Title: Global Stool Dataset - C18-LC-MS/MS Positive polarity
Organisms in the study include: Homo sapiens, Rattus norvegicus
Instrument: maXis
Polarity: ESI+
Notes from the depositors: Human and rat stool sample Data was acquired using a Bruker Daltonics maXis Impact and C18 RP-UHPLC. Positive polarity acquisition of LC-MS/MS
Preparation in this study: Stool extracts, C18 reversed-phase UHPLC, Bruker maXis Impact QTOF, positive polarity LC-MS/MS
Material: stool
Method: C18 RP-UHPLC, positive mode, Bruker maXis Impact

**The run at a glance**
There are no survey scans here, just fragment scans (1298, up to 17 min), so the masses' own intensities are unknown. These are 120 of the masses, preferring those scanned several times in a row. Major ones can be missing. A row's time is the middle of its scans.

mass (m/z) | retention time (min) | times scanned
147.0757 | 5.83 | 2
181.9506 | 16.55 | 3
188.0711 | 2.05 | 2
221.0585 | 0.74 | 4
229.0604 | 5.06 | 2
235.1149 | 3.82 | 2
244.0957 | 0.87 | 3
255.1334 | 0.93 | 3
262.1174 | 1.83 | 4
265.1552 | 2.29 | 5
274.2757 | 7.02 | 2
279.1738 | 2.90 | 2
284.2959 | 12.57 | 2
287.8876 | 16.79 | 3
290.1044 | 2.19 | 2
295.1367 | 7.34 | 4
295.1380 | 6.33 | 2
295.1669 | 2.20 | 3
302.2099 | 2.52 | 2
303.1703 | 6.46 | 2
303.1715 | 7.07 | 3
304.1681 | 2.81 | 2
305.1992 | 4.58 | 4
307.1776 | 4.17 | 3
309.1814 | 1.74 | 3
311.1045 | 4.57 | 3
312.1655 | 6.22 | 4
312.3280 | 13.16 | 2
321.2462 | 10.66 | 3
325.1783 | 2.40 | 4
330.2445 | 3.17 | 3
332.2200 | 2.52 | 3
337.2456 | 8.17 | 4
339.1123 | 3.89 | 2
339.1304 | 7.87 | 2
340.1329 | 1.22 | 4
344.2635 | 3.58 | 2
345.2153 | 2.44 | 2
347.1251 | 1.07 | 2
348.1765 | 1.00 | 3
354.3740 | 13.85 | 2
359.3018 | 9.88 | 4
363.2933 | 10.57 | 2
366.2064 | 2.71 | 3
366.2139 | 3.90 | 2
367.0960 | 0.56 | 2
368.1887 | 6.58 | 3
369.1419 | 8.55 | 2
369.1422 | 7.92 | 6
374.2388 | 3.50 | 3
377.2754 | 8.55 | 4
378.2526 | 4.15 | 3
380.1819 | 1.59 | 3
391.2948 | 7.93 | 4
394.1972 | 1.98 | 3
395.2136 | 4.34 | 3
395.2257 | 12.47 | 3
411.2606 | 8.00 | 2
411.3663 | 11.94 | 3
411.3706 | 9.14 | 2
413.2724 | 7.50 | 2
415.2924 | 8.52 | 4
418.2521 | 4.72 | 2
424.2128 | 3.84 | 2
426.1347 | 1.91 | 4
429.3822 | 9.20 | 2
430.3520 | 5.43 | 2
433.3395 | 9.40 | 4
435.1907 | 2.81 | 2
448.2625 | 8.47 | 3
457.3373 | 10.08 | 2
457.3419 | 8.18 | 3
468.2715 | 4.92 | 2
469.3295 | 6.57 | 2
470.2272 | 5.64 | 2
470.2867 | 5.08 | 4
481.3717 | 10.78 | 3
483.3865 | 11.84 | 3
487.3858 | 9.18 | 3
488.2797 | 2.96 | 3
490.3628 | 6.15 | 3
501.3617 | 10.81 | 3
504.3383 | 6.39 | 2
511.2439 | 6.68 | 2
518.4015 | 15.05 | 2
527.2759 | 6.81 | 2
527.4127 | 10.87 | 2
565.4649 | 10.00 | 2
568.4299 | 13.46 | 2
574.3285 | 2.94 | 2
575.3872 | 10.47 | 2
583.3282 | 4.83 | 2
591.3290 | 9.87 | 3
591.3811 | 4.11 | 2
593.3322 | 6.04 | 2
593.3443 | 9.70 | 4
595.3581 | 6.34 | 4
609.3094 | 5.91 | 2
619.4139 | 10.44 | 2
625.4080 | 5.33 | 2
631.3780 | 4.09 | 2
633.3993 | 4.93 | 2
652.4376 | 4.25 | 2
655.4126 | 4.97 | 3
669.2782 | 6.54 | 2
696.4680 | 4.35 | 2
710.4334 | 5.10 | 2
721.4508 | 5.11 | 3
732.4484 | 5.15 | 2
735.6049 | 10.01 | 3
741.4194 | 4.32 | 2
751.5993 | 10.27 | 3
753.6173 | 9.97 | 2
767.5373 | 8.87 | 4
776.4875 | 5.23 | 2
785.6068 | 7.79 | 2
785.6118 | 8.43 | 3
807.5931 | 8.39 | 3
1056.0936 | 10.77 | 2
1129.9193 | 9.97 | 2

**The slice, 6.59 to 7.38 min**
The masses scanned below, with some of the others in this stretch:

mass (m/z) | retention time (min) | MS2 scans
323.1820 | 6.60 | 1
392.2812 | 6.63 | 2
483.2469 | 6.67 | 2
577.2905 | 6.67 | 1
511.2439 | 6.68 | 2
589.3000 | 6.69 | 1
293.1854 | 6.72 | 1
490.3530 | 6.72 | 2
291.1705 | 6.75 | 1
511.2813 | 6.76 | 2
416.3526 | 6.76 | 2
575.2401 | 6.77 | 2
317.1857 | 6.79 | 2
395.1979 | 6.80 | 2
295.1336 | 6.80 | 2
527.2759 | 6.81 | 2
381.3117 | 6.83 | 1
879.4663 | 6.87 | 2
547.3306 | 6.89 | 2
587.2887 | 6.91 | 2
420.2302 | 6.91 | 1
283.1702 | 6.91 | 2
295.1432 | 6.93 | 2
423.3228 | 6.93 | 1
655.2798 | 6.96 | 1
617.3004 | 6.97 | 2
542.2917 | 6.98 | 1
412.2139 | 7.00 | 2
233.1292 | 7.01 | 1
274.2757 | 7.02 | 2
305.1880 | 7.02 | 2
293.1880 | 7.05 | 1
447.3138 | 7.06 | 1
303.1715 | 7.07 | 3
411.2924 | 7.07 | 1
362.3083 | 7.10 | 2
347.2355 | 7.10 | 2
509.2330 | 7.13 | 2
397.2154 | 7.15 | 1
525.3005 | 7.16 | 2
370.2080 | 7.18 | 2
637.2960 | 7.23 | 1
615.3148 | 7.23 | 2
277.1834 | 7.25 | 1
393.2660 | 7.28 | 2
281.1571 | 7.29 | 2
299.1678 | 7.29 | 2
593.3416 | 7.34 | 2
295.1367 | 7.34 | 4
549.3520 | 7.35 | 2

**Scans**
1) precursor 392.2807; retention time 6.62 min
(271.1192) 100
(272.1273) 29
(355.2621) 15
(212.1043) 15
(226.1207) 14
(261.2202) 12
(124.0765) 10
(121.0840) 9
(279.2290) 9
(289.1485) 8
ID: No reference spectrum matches. No formula scored well. Low-mass fragments fit 124.0765 C7H10NO+.

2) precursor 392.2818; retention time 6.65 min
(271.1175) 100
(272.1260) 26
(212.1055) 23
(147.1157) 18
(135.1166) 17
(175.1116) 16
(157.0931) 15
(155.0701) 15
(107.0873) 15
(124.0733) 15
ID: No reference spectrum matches. No formula scored well. Low-mass fragments fit 135.1166 C10H15+.

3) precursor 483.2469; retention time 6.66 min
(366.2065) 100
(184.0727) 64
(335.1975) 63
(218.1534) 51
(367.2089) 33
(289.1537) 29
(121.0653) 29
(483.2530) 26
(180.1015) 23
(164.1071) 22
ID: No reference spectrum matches. No formula scored well. Low-mass fragments fit 121.0653 C8H9O+.

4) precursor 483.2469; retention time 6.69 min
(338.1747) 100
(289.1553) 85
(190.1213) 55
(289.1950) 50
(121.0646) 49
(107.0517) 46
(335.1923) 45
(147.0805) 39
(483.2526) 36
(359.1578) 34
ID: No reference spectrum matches. No formula scored well.

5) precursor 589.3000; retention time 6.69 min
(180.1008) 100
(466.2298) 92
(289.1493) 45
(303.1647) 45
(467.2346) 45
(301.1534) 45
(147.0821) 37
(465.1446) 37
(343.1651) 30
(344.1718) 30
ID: Ion formula probably C33H41N4O6+.
Chance of each structure for C33H40N4O6 [M+H]+: C=CC1=C(C)C(CC2=NC(=Cc3[nH]c(CC4NC(=O)C(C)=C4CC)c(C)c3CCC(=O)O)C(CCC(=O)O)=C2C)NC1=O 0.21; CCC1=C(C)C(=Cc2[nH]c(Cc3[nH]c(C=C4NC(=O)C(C)=C4CC)c(C)c3CCC(=O)O)c(CCC(=O)O)c2C)NC1=O 0.16; none of these 0.63
Assigned peaks: 180.1008 C10H14NO2+; 289.1493 C11H21N4O5+; 301.1534 C17H21N2O3+; 303.1647 C12H23N4O5+; 343.1651 C19H23N2O4+; 466.2298 C26H32N3O5+

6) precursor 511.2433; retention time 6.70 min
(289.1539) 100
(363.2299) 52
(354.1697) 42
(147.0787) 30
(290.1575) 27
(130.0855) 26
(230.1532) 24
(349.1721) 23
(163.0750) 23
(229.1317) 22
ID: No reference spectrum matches. Ranked ion formulas (unconfirmed): C28H35N2O7+, score 0.11.

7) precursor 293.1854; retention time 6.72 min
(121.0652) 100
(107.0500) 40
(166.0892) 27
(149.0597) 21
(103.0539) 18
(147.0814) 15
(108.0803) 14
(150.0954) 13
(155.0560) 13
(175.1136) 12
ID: C16H25N2O3+; most likely C16H24N2O3 as [M+H]+. No structure assigned.
Assigned peaks: 103.0539 C8H7+; 107.0500 C7H7O+; 108.0803 C7H10N+; 121.0652 C8H9O+; 147.0814 C10H11O+; 149.0597 C9H9O2+

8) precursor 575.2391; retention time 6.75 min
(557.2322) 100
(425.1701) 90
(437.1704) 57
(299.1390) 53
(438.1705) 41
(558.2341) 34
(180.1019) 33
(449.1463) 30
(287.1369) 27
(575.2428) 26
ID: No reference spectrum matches. No formula scored well.

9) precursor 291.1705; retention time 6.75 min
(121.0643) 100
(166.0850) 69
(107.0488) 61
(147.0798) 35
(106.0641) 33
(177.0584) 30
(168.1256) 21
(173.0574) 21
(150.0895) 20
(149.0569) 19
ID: Ion formula probably C16H23N2O3+.
Assigned peaks: 106.0641 C7H8N+; 107.0488 C7H7O+; 121.0643 C8H9O+; 147.0798 C10H11O+; 166.0850 C9H12NO2+

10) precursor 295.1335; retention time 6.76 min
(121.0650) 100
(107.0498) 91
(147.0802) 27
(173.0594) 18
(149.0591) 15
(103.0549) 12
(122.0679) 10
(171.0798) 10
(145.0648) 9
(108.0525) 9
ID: C19H19O3+; most likely C19H18O3 as [M+H]+. No structure assigned.
Assigned peaks: 103.0549 C8H7+; 107.0498 C7H7O+; 121.0650 C8H9O+; 145.0648 C10H9O+; 147.0802 C10H11O+; 149.0591 C9H9O2+; 171.0798 C12H11O+; 173.0594 C11H9O2+

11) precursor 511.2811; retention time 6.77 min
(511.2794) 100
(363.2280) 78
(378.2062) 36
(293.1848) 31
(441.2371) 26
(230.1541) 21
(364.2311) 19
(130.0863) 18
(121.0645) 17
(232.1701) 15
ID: Ion formula probably C29H44KO5+. This ion alone may not settle the call.
Assigned peaks: 121.0645 C8H9O+; 293.1848 C16H30KO2+; 363.2280 C20H36KO3+; 441.2371 C25H38KO4+ (C4H6O lost); 511.2794 C29H44KO5+ (precursor)

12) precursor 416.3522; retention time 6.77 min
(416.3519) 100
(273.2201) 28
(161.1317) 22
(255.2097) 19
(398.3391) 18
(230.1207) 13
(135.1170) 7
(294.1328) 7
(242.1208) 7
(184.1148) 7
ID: Tentatively Tomatidine, CC1CCC2(NC1)OC1CC3C4CCC5CC(O)CCC5(C)C4CCC3(C)C1C2C (C27H45NO2, [M+H]+).
Chance of each structure for C27H45NO2 [M+H]+: Tomatidine, CC1CCC2(NC1)OC1CC3C4CCC5CC(O)CCC5(C)C4CCC3(C)C1C2C 0.58; C=C(CN)CCC1OC2CC3C4CCC5CC(O)CCC5(C)C4CCC3(C)C2C1C 0.06; none of these 0.36
Assigned peaks: 135.1170 C10H15+; 161.1317 C12H17+; 255.2097 C19H27+; 273.2201 C19H29O+; 398.3391 C27H44NO+ (H2O lost); 416.3519 C27H46NO2+ (precursor)

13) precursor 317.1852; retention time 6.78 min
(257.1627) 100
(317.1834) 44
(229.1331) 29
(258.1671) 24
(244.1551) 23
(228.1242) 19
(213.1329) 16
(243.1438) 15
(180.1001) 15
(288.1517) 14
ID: C18H25N2O3+; most likely C18H24N2O3 as [M+H]+. No structure assigned.
Assigned peaks: 180.1001 C10H14NO2+; 229.1331 C14H17N2O+ (C4H8O2 lost); 257.1627 C16H21N2O+ (C2H4O2 lost); 317.1834 C18H25N2O3+ (precursor)

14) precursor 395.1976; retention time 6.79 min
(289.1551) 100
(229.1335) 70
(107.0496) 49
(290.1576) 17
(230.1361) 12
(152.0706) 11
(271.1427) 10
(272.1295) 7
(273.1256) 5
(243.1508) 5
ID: C23H27N2O4+; most likely C23H26N2O4 as [M+H]+. No structure assigned.
Assigned peaks: 107.0496 C7H7O+; 152.0706 C8H10NO2+; 229.1335 C14H17N2O+; 271.1427 C16H19N2O2+; 273.1256 C20H17O+; 289.1551 C16H21N2O3+

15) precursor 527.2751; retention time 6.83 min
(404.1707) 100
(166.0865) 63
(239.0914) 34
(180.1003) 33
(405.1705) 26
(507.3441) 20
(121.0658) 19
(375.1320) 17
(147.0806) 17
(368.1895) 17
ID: Ion formula probably C29H44NaO5S+. This ion alone may not settle the call.

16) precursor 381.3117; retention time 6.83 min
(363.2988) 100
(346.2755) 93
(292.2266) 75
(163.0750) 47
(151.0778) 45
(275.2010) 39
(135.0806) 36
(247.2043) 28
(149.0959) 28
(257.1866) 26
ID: Ion formula probably C22H41N2O3+.
Assigned peaks: 135.0806 C9H11O+; 149.0959 C10H13O+; 163.0750 C10H11O2+; 247.2043 C17H27O+; 257.1866 C13H25N2O3+; 292.2266 C18H30NO2+ (C4H11NO lost); 346.2755 C22H36NO2+ (H2O + NH3 lost); 363.2988 C22H39N2O2+ (H2O lost)

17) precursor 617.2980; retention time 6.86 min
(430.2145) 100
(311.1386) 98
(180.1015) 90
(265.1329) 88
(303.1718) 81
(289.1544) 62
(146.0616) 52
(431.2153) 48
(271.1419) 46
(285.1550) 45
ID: C34H41N4O7+; most likely C34H40N4O7 as [M+H]+. No structure assigned. This scan alone may not settle the call.
Assigned peaks: 180.1015 C10H14NO2+; 265.1329 C17H17N2O+; 271.1419 C16H19N2O2+; 285.1550 C12H21N4O4+; 289.1544 C16H21N2O3+; 311.1386 C18H19N2O3+

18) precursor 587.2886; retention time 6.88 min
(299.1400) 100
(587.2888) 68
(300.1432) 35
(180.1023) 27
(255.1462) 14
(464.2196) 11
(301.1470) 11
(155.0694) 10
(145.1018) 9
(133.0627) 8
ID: Ion formula probably C33H39N4O6+.
Chance of each structure for C33H38N4O6 [M+H]+: CC=C1C(=Cc2[nH]c(C=c3[nH]c(=CC4=NC(=O)C(CC)=C4C)c(C)c3CCC(=O)O)c(CCC(=O)O)c2C)N=C(O)C1C 0.21; none of these 0.79
Assigned peaks: 145.1018 C11H13+; 155.0694 C8H11O3+; 180.1023 C10H14NO2+; 587.2888 C33H39N4O6+ (precursor)

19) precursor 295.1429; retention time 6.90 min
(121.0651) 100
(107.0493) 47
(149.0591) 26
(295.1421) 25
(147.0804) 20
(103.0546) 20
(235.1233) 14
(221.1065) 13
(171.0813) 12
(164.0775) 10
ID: Ion formula probably C18H19N2O2+.
Assigned peaks: 103.0546 C8H7+; 107.0493 C7H7O+; 121.0651 C8H9O+; 147.0804 C10H11O+; 149.0591 C9H9O2+; 171.0813 C12H11O+; 221.1065 C15H13N2+ (C3H6O2 lost); 235.1233 C16H15N2+ (C2H4O2 lost); 295.1421 C18H19N2O2+ (precursor)

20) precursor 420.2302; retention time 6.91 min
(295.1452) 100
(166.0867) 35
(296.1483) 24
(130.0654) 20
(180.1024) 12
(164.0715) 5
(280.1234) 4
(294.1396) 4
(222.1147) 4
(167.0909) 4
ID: Ion formula probably C25H30N3O3+.
Assigned peaks: 130.0654 C9H8N+; 164.0715 C9H10NO2+; 166.0867 C9H12NO2+; 180.1024 C10H14NO2+

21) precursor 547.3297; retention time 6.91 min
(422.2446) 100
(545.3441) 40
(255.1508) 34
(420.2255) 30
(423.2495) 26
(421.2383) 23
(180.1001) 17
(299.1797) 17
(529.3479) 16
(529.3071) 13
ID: Ion formula probably C32H43N4O4+. This scan alone may not settle the call.
Assigned peaks: 299.1797 C23H23+; 420.2255 C25H30N3O3+; 421.2383 C27H33O4+

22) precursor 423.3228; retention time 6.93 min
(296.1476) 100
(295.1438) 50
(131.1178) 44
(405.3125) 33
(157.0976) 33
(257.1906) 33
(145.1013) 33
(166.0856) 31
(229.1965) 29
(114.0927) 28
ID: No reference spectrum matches. No formula scored well. Losses from the precursor: H2O to 405.3125. Low-mass fragments fit 145.1013 C11H13+.

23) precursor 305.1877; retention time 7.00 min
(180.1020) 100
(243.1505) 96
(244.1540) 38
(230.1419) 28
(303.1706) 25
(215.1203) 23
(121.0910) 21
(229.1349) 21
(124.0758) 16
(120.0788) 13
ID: C17H25N2O3+; most likely C17H24N2O3 as [M+H]+. No structure assigned. This scan alone may not settle the call.
Assigned peaks: 124.0758 C7H10NO+; 180.1020 C10H14NO2+; 229.1349 C14H17N2O+ (C3H8O2 lost); 243.1505 C15H19N2O+ (C2H6O2 lost)

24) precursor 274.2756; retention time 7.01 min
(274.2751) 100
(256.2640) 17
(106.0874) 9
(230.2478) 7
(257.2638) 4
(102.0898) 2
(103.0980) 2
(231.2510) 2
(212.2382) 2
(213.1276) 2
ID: Ion formula C16H36NO2+; adduct and structure open. This scan alone may not settle the call.
Chance of each structure: Palmitic acid, CCCCCCCCCCCCCCCC(=O)O as [M+NH4]+ 0.21; Lauryldiethanolamine, CCCCCCCCCCCCN(CCO)CCO as [M+H]+ 0.06; none of these 0.73
Assigned peaks: 102.0898 C5H12NO+; 212.2382 C14H30N+ (C2H6O2 lost); 230.2478 C14H32NO+ (C2H4O lost); 256.2640 C16H34NO+ (H2O lost); 274.2751 C16H36NO2+ (precursor)

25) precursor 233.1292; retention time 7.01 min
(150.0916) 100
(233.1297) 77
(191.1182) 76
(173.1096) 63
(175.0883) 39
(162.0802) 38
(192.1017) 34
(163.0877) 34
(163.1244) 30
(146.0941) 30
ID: Ion formula probably C13H17N2O2+. This scan alone may not settle the call.

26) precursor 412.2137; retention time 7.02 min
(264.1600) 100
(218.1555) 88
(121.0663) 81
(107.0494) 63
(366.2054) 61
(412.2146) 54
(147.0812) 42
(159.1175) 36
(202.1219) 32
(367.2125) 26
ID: Ion formula C24H30NO5+; adduct and structure open. This scan alone may not settle the call.
Assigned peaks: 107.0494 C7H7O+; 147.0812 C10H11O+; 159.1175 C12H15+; 202.1219 C13H16NO+; 264.1600 C15H22NO3+; 366.2054 C23H28NO3+ (CH2O2 lost); 412.2146 C24H30NO5+ (precursor)

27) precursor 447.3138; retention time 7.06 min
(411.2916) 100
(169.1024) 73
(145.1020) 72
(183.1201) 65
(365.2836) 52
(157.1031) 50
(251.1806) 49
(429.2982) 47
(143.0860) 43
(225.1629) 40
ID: Ion formula probably C27H43O5+. This scan alone may not settle the call.
Assigned peaks: 143.0860 C11H11+; 145.1020 C11H13+; 225.1629 C17H21+; 365.2836 C26H37O+; 411.2916 C27H39O3+ (2 H2O lost); 429.2982 C27H41O4+ (H2O lost)

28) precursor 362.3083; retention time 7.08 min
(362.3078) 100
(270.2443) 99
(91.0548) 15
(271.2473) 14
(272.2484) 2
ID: Ion formula C23H40NO2+; adduct and structure open. This scan alone may not settle the call.
Assigned peaks: 91.0548 C7H7+; 270.2443 C16H32NO2+ (C7H8 lost); 362.3078 C23H40NO2+ (precursor)

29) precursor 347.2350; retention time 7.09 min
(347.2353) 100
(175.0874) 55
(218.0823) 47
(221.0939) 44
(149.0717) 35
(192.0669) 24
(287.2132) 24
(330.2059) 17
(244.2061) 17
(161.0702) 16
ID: C20H31N2O3+; most likely C20H30N2O3 as [M+H]+. No structure assigned. This scan alone may not settle the call.
Assigned peaks: 149.0717 C8H9N2O+; 161.0702 C9H9N2O+; 175.0874 C10H11N2O+; 218.0823 C12H12NO3+; 244.2061 C17H26N+; 287.2132 C18H27N2O+ (C2H4O2 lost); 330.2059 C20H28NO3+ (NH3 lost); 347.2353 C20H31N2O3+ (precursor)

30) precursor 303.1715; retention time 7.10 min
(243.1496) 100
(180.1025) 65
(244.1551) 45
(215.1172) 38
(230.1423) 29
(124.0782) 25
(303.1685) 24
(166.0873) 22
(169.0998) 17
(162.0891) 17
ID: Ion formula probably C17H23N2O3+.
Assigned peaks: 169.0998 C13H13+; 180.1025 C10H14NO2+; 215.1172 C13H15N2O+ (C4H8O2 lost); 243.1496 C15H19N2O+ (C2H4O2 lost); 303.1685 C17H23N2O3+ (precursor)

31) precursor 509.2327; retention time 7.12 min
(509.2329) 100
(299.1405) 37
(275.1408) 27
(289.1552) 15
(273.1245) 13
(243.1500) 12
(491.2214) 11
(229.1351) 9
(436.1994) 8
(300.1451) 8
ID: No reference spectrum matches. No formula scored well. Losses from the precursor: H2O to 491.2214.

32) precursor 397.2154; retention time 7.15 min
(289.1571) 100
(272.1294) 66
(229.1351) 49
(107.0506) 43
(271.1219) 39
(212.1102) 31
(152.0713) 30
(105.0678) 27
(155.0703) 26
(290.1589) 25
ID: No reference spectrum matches. Ranked ion formulas (unconfirmed): C20H33N2O4S+, score 0.11. Low-mass fragments fit 152.0713 C8H10NO2+.

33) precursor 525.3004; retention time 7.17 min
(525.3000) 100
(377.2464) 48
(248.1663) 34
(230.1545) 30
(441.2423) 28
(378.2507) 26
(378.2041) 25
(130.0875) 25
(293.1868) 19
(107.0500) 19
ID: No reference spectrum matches. No formula scored well. Low-mass fragments fit 107.0500 C7H7O+.

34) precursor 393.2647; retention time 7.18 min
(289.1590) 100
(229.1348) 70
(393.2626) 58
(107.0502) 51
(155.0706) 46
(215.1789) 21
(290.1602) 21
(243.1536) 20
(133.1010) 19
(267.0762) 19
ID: Ion formula probably C23H37O5+. This scan alone may not settle the call. Much of the strong signal is not assigned to this ion.

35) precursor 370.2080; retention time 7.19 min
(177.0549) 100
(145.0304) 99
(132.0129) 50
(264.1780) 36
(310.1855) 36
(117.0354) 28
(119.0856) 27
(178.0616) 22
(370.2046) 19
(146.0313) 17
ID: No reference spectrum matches. No formula scored well. Losses from the precursor: C2H4O2 to 310.1855. Low-mass fragments fit 119.0856 C9H11+.

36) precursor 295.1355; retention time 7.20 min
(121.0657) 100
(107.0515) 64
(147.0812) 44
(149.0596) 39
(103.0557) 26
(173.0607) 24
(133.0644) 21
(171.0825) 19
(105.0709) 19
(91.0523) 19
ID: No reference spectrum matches. No formula scored well. Low-mass fragments fit 121.0657 C8H9O+, 105.0709 C8H9+.

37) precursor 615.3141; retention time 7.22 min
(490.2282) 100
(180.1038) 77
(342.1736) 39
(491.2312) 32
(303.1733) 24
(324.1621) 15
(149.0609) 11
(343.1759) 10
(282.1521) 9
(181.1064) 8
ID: Tentatively Urobilinogen, CCC1=C(C)C(Cc2[nH]c(Cc3[nH]c(CC4NC(=O)C(C)=C4CC)c(C)c3CCC(=O)O)c(CCC(=O)O)c2C)NC1=O (C33H44N4O6, [M+Na]+). Class: Tetrapyrroles and derivatives. This ion alone may not settle the call.
Assigned peaks: 490.2282 C26H33N3NaO5+

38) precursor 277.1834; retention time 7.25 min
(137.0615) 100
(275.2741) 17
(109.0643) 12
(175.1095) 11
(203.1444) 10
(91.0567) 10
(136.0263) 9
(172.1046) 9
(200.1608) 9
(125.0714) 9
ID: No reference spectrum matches. Ranked ion formulas (unconfirmed): C14H29O3S+, score 0.08.

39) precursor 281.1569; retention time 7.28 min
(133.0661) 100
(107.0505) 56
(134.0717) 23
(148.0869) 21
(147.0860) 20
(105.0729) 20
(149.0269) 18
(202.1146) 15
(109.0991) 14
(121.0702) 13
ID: Ion formula probably C16H25O2S+. This scan alone may not settle the call. Much of the strong signal is not assigned to this ion.

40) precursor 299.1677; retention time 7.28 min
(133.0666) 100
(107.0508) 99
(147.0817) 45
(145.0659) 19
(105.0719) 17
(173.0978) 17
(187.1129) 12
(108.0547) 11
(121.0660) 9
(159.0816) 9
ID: Ion formula probably C16H27O3S+. This ion alone may not settle the call.

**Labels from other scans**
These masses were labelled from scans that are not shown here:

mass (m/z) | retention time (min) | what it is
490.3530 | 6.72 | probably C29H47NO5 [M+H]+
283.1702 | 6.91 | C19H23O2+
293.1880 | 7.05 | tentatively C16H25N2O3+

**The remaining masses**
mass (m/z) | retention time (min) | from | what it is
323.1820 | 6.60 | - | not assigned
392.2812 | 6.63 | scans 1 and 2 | not assigned
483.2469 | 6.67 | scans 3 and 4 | not assigned
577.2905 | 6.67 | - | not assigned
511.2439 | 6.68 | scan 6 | not assigned
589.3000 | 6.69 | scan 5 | tentatively C33H41N4O6+
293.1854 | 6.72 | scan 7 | probably C16H24N2O3 [M+H]+
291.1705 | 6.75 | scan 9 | tentatively C16H23N2O3+
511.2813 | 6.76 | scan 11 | tentatively C29H44KO5+
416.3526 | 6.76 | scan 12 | tentatively Tomatidine, C27H45NO2 [M+H]+
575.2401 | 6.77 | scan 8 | not assigned
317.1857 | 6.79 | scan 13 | probably C18H24N2O3 [M+H]+
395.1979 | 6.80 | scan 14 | probably C23H26N2O4 [M+H]+
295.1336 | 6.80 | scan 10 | probably C19H18O3 [M+H]+
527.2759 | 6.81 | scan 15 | tentatively C29H44NaO5S+
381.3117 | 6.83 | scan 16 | tentatively C22H41N2O3+
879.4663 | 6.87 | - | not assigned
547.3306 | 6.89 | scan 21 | tentatively C32H43N4O4+
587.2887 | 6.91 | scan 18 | tentatively C33H39N4O6+
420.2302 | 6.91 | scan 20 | tentatively C25H30N3O3+
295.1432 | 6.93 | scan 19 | tentatively C18H19N2O2+
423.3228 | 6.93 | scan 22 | not assigned
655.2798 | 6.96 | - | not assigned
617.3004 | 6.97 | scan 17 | probably C34H40N4O7 [M+H]+
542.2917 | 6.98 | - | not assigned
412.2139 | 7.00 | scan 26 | probably C24H30NO5+
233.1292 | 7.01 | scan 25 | tentatively C13H17N2O2+
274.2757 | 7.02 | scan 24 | probably C16H36NO2+
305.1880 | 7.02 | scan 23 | probably C17H24N2O3 [M+H]+
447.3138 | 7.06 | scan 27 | tentatively C27H43O5+
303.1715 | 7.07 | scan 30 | tentatively C17H23N2O3+
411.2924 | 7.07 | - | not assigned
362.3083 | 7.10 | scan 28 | probably C23H40NO2+
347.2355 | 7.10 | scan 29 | probably C20H30N2O3 [M+H]+
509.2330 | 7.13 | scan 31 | not assigned
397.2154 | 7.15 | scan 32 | not assigned
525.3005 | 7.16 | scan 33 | not assigned
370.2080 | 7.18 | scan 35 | not assigned
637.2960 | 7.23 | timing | probably [M+2Na-H]+ of the molecule that gives 615.3148 (tentatively Urobilinogen)
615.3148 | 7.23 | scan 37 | tentatively Urobilinogen, C33H44N4O6 [M+Na]+
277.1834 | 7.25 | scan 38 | not assigned
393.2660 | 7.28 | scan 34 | tentatively C23H37O5+ (the spectrum may be mixed)
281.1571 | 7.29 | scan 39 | tentatively C16H25O2S+ (the spectrum may be mixed)
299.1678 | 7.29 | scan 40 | tentatively C16H27O3S+
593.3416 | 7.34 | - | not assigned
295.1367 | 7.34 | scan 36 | not assigned
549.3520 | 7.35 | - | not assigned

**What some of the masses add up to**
- At 7.23 min, 2 masses probably come from one molecule, tentatively Urobilinogen (C33H44N4O6): 615.3148 [M+Na]+ and 637.2960 [M+2Na-H]+.